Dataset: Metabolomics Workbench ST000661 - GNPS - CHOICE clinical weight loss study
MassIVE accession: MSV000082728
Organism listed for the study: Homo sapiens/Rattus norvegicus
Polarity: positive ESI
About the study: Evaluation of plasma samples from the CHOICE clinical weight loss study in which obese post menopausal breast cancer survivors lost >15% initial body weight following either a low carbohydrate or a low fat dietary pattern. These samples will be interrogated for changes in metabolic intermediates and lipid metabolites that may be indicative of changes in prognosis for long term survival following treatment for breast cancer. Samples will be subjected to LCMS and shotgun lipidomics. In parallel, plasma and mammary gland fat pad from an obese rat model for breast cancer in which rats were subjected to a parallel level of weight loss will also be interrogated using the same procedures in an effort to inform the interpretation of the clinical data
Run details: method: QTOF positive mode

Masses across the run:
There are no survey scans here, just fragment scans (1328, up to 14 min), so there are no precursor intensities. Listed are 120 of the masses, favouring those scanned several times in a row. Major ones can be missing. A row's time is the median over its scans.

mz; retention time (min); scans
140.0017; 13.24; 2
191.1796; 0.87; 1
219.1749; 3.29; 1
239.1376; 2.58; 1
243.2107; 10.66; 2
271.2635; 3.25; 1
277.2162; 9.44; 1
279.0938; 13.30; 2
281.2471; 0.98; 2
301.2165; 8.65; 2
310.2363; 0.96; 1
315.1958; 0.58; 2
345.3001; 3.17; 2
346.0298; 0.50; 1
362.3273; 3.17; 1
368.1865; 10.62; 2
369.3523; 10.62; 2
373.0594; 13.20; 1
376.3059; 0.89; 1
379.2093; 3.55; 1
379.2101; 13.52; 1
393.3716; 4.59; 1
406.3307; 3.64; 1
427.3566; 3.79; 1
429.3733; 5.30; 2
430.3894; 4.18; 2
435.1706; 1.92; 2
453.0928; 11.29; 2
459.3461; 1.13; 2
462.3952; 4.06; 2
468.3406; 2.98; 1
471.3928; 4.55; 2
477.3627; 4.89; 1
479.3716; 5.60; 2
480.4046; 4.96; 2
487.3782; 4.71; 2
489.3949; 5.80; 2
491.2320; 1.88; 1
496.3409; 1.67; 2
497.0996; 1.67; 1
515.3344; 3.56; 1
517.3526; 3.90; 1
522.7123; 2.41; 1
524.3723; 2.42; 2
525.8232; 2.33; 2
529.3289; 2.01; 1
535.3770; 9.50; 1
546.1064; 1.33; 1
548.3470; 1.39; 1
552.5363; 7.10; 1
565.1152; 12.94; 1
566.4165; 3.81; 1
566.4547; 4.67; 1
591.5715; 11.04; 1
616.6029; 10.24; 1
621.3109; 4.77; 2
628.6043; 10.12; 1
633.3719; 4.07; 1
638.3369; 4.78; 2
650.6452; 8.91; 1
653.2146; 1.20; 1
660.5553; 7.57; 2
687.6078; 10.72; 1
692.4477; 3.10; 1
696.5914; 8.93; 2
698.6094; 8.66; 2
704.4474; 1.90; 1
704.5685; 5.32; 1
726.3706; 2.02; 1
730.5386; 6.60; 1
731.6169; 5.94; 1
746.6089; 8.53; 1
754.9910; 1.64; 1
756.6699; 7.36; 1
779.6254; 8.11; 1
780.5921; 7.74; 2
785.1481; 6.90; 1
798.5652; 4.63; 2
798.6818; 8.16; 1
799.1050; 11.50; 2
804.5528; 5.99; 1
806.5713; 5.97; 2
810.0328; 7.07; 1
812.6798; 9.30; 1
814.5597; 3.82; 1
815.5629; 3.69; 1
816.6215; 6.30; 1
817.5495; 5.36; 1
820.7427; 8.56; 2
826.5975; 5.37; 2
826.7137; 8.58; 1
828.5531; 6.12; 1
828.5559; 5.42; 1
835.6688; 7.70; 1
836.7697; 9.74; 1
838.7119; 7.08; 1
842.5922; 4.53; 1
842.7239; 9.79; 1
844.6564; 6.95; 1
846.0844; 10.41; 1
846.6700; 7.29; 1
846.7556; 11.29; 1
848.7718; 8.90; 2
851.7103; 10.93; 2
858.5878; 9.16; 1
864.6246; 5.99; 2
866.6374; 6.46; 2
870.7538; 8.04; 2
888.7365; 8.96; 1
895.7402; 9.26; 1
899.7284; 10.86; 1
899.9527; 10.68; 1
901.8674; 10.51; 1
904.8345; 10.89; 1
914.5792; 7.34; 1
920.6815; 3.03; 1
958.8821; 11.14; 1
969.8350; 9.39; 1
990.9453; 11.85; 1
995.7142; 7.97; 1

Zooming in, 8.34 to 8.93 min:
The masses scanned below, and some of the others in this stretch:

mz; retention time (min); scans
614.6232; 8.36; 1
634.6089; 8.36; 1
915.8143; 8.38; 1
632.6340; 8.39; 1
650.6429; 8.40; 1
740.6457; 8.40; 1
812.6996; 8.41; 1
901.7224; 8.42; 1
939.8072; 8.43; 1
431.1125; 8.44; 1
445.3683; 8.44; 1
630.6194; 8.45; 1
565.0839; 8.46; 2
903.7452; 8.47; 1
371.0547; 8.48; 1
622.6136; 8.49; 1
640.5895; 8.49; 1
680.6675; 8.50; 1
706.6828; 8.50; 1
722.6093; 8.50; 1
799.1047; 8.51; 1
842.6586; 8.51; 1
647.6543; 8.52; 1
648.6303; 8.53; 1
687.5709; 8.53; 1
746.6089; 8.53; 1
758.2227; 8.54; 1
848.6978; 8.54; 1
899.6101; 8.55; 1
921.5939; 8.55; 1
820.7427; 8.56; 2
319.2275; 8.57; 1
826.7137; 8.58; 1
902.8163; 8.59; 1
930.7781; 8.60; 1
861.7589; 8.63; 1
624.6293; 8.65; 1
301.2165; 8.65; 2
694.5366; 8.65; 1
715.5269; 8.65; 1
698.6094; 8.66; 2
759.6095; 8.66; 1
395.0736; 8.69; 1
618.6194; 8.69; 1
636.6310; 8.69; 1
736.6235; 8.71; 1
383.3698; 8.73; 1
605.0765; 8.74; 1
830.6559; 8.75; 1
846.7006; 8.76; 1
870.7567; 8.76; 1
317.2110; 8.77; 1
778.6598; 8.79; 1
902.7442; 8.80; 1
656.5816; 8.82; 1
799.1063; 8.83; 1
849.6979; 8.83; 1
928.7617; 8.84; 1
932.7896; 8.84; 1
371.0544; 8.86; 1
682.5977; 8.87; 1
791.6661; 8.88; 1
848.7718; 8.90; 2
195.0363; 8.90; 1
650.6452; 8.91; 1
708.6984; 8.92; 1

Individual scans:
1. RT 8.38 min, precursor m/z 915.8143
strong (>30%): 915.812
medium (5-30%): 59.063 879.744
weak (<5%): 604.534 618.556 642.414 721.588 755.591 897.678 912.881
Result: Ion formula probably C57H107N2O6+. Another ion of the same compound would help confirm this.

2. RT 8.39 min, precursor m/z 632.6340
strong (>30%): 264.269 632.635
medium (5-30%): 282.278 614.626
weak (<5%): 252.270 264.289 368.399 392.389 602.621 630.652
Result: Ion formula C42H82NO2+; adduct and structure open. Confidence 1.00. Likely class: Sphingolipids.
Assigned peaks:
  252.270: C17H34N+
  264.269: C18H34N+
  602.621: C41H80NO+ (loss of CH2O)
  614.626: C42H80NO+ (loss of H2O)
  632.635: precursor

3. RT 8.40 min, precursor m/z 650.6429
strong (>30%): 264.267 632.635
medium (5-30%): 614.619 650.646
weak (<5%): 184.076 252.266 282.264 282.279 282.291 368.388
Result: Cer 18:1;O2/24:0, C42H83NO3, [M+H]+; ceramide by its class-specific fragments.
Assigned peaks:
  282.279: C18H36NO+
  632.635: C42H82NO2+ (loss of H2O)
  650.646: precursor

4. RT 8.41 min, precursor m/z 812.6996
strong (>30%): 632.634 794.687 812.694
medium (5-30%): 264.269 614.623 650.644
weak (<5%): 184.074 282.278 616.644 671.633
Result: C48H94NO8+; most likely C48H93NO8 as [M+H]+. No structure assigned. Confidence 1.00. Likely class: Sphingolipids.
Assigned peaks:
  264.269: C18H34N+
  614.623: C42H80NO+
  632.634: C42H82NO2+
  650.644: C42H84NO3+
  794.687: C48H92NO7+ (loss of H2O)
  812.694: precursor

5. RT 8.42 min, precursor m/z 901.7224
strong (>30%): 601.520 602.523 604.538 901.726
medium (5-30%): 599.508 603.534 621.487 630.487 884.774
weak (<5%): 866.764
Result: Ion formula probably C57H98NaO6+.

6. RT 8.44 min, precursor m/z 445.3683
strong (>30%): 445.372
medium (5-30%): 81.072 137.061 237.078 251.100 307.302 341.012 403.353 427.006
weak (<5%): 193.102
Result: Likely siloxane background ion. A better scan would help confirm this. Confidence 0.93.

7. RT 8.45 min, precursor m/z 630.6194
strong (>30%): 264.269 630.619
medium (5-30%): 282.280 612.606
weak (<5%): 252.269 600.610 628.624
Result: Ion formula C42H80NO2+; adduct and structure open. Confidence 1.00. Likely class: Sphingolipids.
Assigned peaks:
  252.269: C17H34N+
  264.269: C18H34N+
  282.280: C18H36NO+
  600.610: C41H78NO+ (loss of CH2O)
  612.606: C42H78NO+ (loss of H2O)
  630.619: precursor

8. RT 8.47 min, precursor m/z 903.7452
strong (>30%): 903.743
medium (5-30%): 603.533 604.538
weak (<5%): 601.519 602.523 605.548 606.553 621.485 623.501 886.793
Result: Ion formula probably C57H100NaO6+.

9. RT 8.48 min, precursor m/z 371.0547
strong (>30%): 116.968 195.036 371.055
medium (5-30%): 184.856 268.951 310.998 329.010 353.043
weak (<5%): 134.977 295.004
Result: Likely metal adduct ion. Confidence 0.78.

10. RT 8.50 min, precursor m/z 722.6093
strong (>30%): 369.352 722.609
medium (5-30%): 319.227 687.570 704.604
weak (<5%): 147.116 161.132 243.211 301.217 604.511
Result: Lipid CE 20:4;O2 (C47H76O4, [M+NH4]+); chains and positions are not fixed. Confidence 0.93.
Assigned peaks:
  319.227: C20H31O3+
  369.352: C27H45+
  687.570: C47H75O3+ (loss of H2O + NH3)
  722.609: precursor

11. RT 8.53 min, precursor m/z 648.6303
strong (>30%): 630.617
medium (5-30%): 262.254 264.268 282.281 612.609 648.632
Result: C42H82NO3+; most likely C42H81NO3 as [M+H]+. No structure assigned. Confidence 0.98. Likely class: Sphingolipids.
Assigned peaks:
  262.254: C18H32N+
  264.268: C18H34N+
  612.609: C42H78NO+ (loss of 2 H2O)
  630.617: C42H80NO2+ (loss of H2O)
  648.632: precursor

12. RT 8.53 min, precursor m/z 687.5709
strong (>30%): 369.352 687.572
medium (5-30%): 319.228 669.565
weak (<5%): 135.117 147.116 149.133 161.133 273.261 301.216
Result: Comes out with scan 10, and the two masses fit one molecule, C47H76O4, as [M+NH4]+ there and [M+H-H2O]+ here. Going by this scan only: Ion formula probably C42H80KO4+. Another ion of the same compound would help confirm this. Confidence 0.68.
Assigned peaks:
  147.116: C11H15+
  161.133: C12H17+
  369.352: C27H45+
  687.572: precursor

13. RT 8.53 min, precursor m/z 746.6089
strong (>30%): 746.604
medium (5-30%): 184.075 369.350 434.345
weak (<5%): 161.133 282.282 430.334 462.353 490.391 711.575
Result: Ion formula probably C49H80NO4+. Confidence 0.56.
Assigned peaks:
  161.133: C12H17+
  184.075: C12H10NO+
  369.350: C27H45+
  430.334: C27H44NO3+
  490.391: C30H52NO4+
  711.575: C49H75O3+ (loss of H2O + NH3)
  746.604: precursor

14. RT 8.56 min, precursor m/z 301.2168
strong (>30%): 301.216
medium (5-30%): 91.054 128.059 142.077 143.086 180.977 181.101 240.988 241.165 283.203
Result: Ion formula probably C20H29O2+.

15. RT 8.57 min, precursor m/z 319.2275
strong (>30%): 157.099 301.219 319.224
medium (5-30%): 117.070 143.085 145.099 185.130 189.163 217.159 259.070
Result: By mass alone: 143.085 C11H11+, 117.070 C9H9+. No confident formula. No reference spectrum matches.

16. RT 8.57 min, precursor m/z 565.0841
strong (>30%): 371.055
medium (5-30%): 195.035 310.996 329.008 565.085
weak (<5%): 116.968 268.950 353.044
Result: Tentative formulas, best first: C27H22N2O8PS+ 0.11. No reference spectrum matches.

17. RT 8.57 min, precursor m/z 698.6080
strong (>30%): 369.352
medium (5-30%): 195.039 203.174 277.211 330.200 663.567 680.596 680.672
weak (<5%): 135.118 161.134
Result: C45H80NO4+; most likely C45H76O4 as [M+NH4]+. No structure assigned. Confidence 0.82. Likely class: Steroids and steroid derivatives. A better scan would help confirm this.
Assigned peaks:
  135.118: C10H15+
  369.352: C27H45+
  680.596: C45H78NO3+ (loss of H2O)

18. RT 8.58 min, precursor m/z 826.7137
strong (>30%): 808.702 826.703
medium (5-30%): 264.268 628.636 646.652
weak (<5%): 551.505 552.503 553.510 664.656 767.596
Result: C49H96NO8+; most likely C49H95NO8 as [M+H]+. No structure assigned. Confidence 0.99. Likely class: Sphingolipids.
Assigned peaks:
  264.268: C18H34N+
  551.505: C35H67O4+
  628.636: C43H82NO+
  646.652: C43H84NO2+
  808.702: C49H94NO7+ (loss of H2O)

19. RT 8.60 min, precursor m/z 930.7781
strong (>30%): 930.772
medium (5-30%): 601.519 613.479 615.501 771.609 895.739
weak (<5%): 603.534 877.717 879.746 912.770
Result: C57H104NO8+; most likely C57H100O8 as [M+NH4]+. No structure assigned. Confidence 0.90. Likely class: Glycerolipids.
Assigned peaks:
  601.519: C39H69O4+
  603.534: C39H71O4+
  615.501: C39H67O5+
  771.609: C48H83O7+
  895.739: C57H99O7+ (loss of H2O + NH3)
  912.770: C57H102NO7+ (loss of H2O)
  930.772: precursor

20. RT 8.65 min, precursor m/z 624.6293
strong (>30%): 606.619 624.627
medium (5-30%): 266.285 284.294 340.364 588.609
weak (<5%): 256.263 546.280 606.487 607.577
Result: Lipid Cer 40:0;O2 (C40H81NO3, [M+H]+), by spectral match. Sum composition; the individual chains are not resolved. (ceramide).
Assigned peaks:
  256.263: C16H34NO+
  266.285: C18H36N+
  284.294: C18H38NO+
  588.609: C40H78NO+ (loss of 2 H2O)
  606.619: C40H80NO2+ (loss of H2O)
  624.627: precursor

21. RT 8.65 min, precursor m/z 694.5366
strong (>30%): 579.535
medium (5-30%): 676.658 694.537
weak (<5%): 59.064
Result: Ion formula probably C37H77NO8P+. Another ion of the same compound would help confirm this.

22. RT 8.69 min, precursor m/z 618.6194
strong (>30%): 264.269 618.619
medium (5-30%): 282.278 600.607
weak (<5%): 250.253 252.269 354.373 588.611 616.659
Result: Ion formula C41H80NO2+; adduct and structure open. Confidence 1.00. Likely class: Sphingolipids.
Assigned peaks:
  250.253: C17H32N+
  252.269: C17H34N+
  264.269: C18H34N+
  282.278: C18H36NO+
  588.611: C40H78NO+ (loss of CH2O)
  600.607: C41H78NO+ (loss of H2O)
  618.619: precursor

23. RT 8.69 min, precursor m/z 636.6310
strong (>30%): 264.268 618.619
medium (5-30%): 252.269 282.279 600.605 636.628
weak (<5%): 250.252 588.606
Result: ceramide; Cer 18:1;O2/23:0; C41H81NO3; [M+H]+. Double-bond positions are not determined.
Assigned peaks:
  252.269: C17H34N+
  264.268: C18H34N+
  282.279: C18H36NO+
  600.605: C41H78NO+ (loss of 2 H2O)
  618.619: C41H80NO2+ (loss of H2O)
  636.628: precursor

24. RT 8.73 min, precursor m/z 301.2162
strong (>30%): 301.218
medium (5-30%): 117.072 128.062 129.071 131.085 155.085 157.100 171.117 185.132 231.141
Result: Ion formula probably C20H29O2+.

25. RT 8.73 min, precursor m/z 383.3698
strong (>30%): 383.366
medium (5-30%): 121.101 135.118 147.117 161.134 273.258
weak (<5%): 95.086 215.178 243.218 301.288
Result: Ion formula probably C28H47+. A better scan would help confirm this.

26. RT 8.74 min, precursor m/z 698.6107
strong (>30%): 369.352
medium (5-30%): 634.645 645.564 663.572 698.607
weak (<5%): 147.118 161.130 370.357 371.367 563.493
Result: C45H80NO4+; most likely C45H76O4 as [M+NH4]+. No structure assigned. Confidence 0.96. Likely class: Steroids and steroid derivatives.
Assigned peaks:
  369.352: C27H45+
  645.564: C45H73O2+ (loss of 2 H2O + NH3)
  663.572: C45H75O3+ (loss of H2O + NH3)
  698.607: precursor

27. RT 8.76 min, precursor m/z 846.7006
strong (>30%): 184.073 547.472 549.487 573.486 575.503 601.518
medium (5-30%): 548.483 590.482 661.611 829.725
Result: Ion formula probably C48H97NO8P+. A better scan would help confirm this. Confidence 0.51.
Assigned peaks:
  184.073: C5H15NO4P+
  548.483: C31H67NO4P+
  549.487: C35H65O4+
  661.611: C43H81O4+

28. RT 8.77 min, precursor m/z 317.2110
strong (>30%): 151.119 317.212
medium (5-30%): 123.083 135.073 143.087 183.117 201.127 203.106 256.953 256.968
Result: Ion formula probably C20H29O3+.

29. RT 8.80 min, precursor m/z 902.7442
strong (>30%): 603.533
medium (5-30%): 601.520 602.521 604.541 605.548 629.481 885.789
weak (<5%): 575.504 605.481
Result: Ion formula probably C55H100NO8+.
Assigned peaks:
  575.504: C37H67O4+
  601.520: C39H69O4+
  603.533: C39H71O4+
  605.481: C37H65O6+
  605.548: C39H73O4+
  629.481: C39H65O6+

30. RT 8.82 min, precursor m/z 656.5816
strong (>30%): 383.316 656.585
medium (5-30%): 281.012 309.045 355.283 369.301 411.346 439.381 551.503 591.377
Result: C39H78NO6+; most likely C39H74O6 as [M+NH4]+. No structure assigned. Confidence 0.95. Likely class: Glycerolipids.
Assigned peaks:
  355.283: C21H39O4+
  369.301: C22H41O4+
  383.316: C23H43O4+
  411.346: C25H47O4+
  551.503: C35H67O4+
  656.585: precursor

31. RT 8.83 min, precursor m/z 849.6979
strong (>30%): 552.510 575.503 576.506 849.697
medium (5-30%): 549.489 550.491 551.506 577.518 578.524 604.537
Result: Ion formula probably C53H94NaO6+. The call may need more than this one scan. Confidence 0.51.
Assigned peaks:
  551.506: C35H67O4+
  849.697: precursor

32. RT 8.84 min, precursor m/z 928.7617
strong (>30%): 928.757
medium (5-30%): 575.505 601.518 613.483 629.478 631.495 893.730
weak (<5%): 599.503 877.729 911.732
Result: C57H102NO8+; most likely C57H98O8 as [M+NH4]+. No structure assigned. Confidence 0.90. Likely class: Glycerolipids.
Assigned peaks:
  575.505: C37H67O4+
  599.503: C39H67O4+
  601.518: C39H69O4+
  613.483: C39H65O5+
  629.478: C39H65O6+
  631.495: C39H67O6+
  911.732: C57H99O8+ (loss of NH3)
  928.757: precursor

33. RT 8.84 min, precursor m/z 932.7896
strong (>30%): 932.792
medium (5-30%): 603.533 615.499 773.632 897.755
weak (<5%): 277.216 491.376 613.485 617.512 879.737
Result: Ion formula probably C57H106NO8+.
Assigned peaks:
  277.216: C18H29O2+
  491.376: C30H51O5+
  603.533: C39H71O4+
  615.499: C39H67O5+
  617.512: C39H69O5+
  773.632: C48H85O7+
  897.755: C57H101O7+ (loss of H2O + NH3)
  932.792: precursor

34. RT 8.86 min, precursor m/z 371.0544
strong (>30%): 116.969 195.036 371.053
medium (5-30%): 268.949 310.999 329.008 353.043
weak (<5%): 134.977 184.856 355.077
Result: Likely metal adduct ion. Confidence 0.78.

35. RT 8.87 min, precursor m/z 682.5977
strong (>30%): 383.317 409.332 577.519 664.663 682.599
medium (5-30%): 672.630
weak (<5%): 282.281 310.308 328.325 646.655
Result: C41H80NO6+; most likely C41H76O6 as [M+NH4]+. No structure assigned. Confidence 0.90. Likely class: Glycerolipids. A better scan would help confirm this.
Assigned peaks:
  282.281: C18H36NO+
  383.317: C23H43O4+
  409.332: C25H45O4+
  577.519: C37H69O4+
  682.599: precursor

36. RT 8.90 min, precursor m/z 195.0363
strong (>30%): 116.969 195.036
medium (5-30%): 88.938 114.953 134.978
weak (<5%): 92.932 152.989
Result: Likely inorganic or metal-containing ion. Confidence 0.80.

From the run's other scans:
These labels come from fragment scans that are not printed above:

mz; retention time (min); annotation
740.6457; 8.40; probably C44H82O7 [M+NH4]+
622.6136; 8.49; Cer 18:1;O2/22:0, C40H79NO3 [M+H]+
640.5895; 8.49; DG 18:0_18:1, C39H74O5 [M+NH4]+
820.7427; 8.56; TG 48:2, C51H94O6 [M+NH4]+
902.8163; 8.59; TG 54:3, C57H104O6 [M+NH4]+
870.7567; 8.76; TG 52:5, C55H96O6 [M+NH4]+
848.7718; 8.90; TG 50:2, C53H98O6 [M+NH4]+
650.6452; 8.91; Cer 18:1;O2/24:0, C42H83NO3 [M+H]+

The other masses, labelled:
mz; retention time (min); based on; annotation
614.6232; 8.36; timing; probably [M+H-2H2O]+ of the molecule that gives 650.6429 (Cer 18:1;O2/24:0)
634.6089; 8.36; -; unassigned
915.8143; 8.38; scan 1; tentatively C57H107N2O6+
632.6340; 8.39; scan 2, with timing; probably [M+H-H2O]+ of the molecule that gives 650.6429 (Cer 18:1;O2/24:0)
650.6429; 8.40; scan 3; Cer 18:1;O2/24:0, C42H83NO3 [M+H]+
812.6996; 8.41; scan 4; probably C48H93NO8 [M+H]+
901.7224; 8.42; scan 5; tentatively C57H98NaO6+
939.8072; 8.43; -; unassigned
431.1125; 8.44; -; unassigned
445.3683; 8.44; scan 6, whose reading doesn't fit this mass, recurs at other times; unassigned (perhaps background, or a peak's tail)
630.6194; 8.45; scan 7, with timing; probably [M+H-H2O]+ of the molecule that gives 648.6303 (C42H81NO3)
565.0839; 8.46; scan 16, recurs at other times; unassigned (perhaps background, or a peak's tail)
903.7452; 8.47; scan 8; tentatively C57H100NaO6+
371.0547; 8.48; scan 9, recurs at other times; probably a metal adduct ion (perhaps background, or a peak's tail)
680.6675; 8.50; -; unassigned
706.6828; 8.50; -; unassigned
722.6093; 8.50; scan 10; CE 20:4;O2, C47H76O4 [M+NH4]+
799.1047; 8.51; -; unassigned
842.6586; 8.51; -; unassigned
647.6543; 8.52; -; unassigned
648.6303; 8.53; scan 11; probably C42H81NO3 [M+H]+
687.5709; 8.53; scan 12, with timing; tentatively C42H80KO4+, though it may just be [M+H-H2O]+ of the molecule that gives 722.6093 (CE 20:4;O2)
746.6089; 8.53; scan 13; tentatively C49H80NO4+
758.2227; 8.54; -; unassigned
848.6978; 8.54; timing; probably [M+Na]+ of the molecule that gives 826.7137 (C49H95NO8)
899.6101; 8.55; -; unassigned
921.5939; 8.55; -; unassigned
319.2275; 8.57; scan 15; unassigned
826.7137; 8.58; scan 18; probably C49H95NO8 [M+H]+
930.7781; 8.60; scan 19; probably C57H100O8 [M+NH4]+
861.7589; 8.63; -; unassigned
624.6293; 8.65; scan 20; putatively Cer 40:0;O2, C40H81NO3 [M+H]+
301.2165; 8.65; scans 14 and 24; tentatively C20H29O2+
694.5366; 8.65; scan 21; tentatively C37H77NO8P+
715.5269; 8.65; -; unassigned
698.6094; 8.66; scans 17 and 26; probably C45H76O4 [M+NH4]+
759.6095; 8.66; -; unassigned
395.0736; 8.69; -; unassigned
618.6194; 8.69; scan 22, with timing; probably [M+H-H2O]+ of the molecule that gives 636.6310 (Cer 18:1;O2/23:0)
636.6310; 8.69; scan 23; Cer 18:1;O2/23:0, C41H81NO3 [M+H]+
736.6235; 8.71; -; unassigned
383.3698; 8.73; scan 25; tentatively C28H47+
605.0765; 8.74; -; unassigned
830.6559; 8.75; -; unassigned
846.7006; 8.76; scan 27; tentatively C48H97NO8P+
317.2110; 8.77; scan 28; tentatively C20H29O3+
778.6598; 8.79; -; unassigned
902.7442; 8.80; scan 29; tentatively C55H100NO8+
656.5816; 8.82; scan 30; probably C39H74O6 [M+NH4]+
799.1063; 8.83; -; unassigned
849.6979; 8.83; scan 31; tentatively C53H94NaO6+
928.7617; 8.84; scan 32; probably C57H98O8 [M+NH4]+
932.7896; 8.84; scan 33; tentatively C57H106NO8+
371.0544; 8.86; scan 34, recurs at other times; probably a metal adduct ion (perhaps background, or a peak's tail)
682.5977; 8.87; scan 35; probably C41H76O6 [M+NH4]+
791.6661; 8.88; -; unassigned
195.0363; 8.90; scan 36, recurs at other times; probably an inorganic or metal-containing ion (perhaps background, or a peak's tail)
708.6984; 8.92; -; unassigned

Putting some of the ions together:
- At 8.40 min, 3 masses probably come from one molecule, Cer 18:1;O2/24:0 (C42H83NO3): 650.6429 [M+H]+, 632.6340 [M+H-H2O]+ and 614.6232 [M+H-2H2O]+.
- At 8.53 min, 2 masses probably come from one molecule, C42H81NO3: 648.6303 [M+H]+ and 630.6194 [M+H-H2O]+.
- At 8.58 min, 2 masses probably come from one molecule, C49H95NO8: 826.7137 [M+H]+ and 848.6978 [M+Na]+.
- At 8.69 min, 2 masses probably come from one molecule, Cer 18:1;O2/23:0 (C41H81NO3): 636.6310 [M+H]+ and 618.6194 [M+H-H2O]+.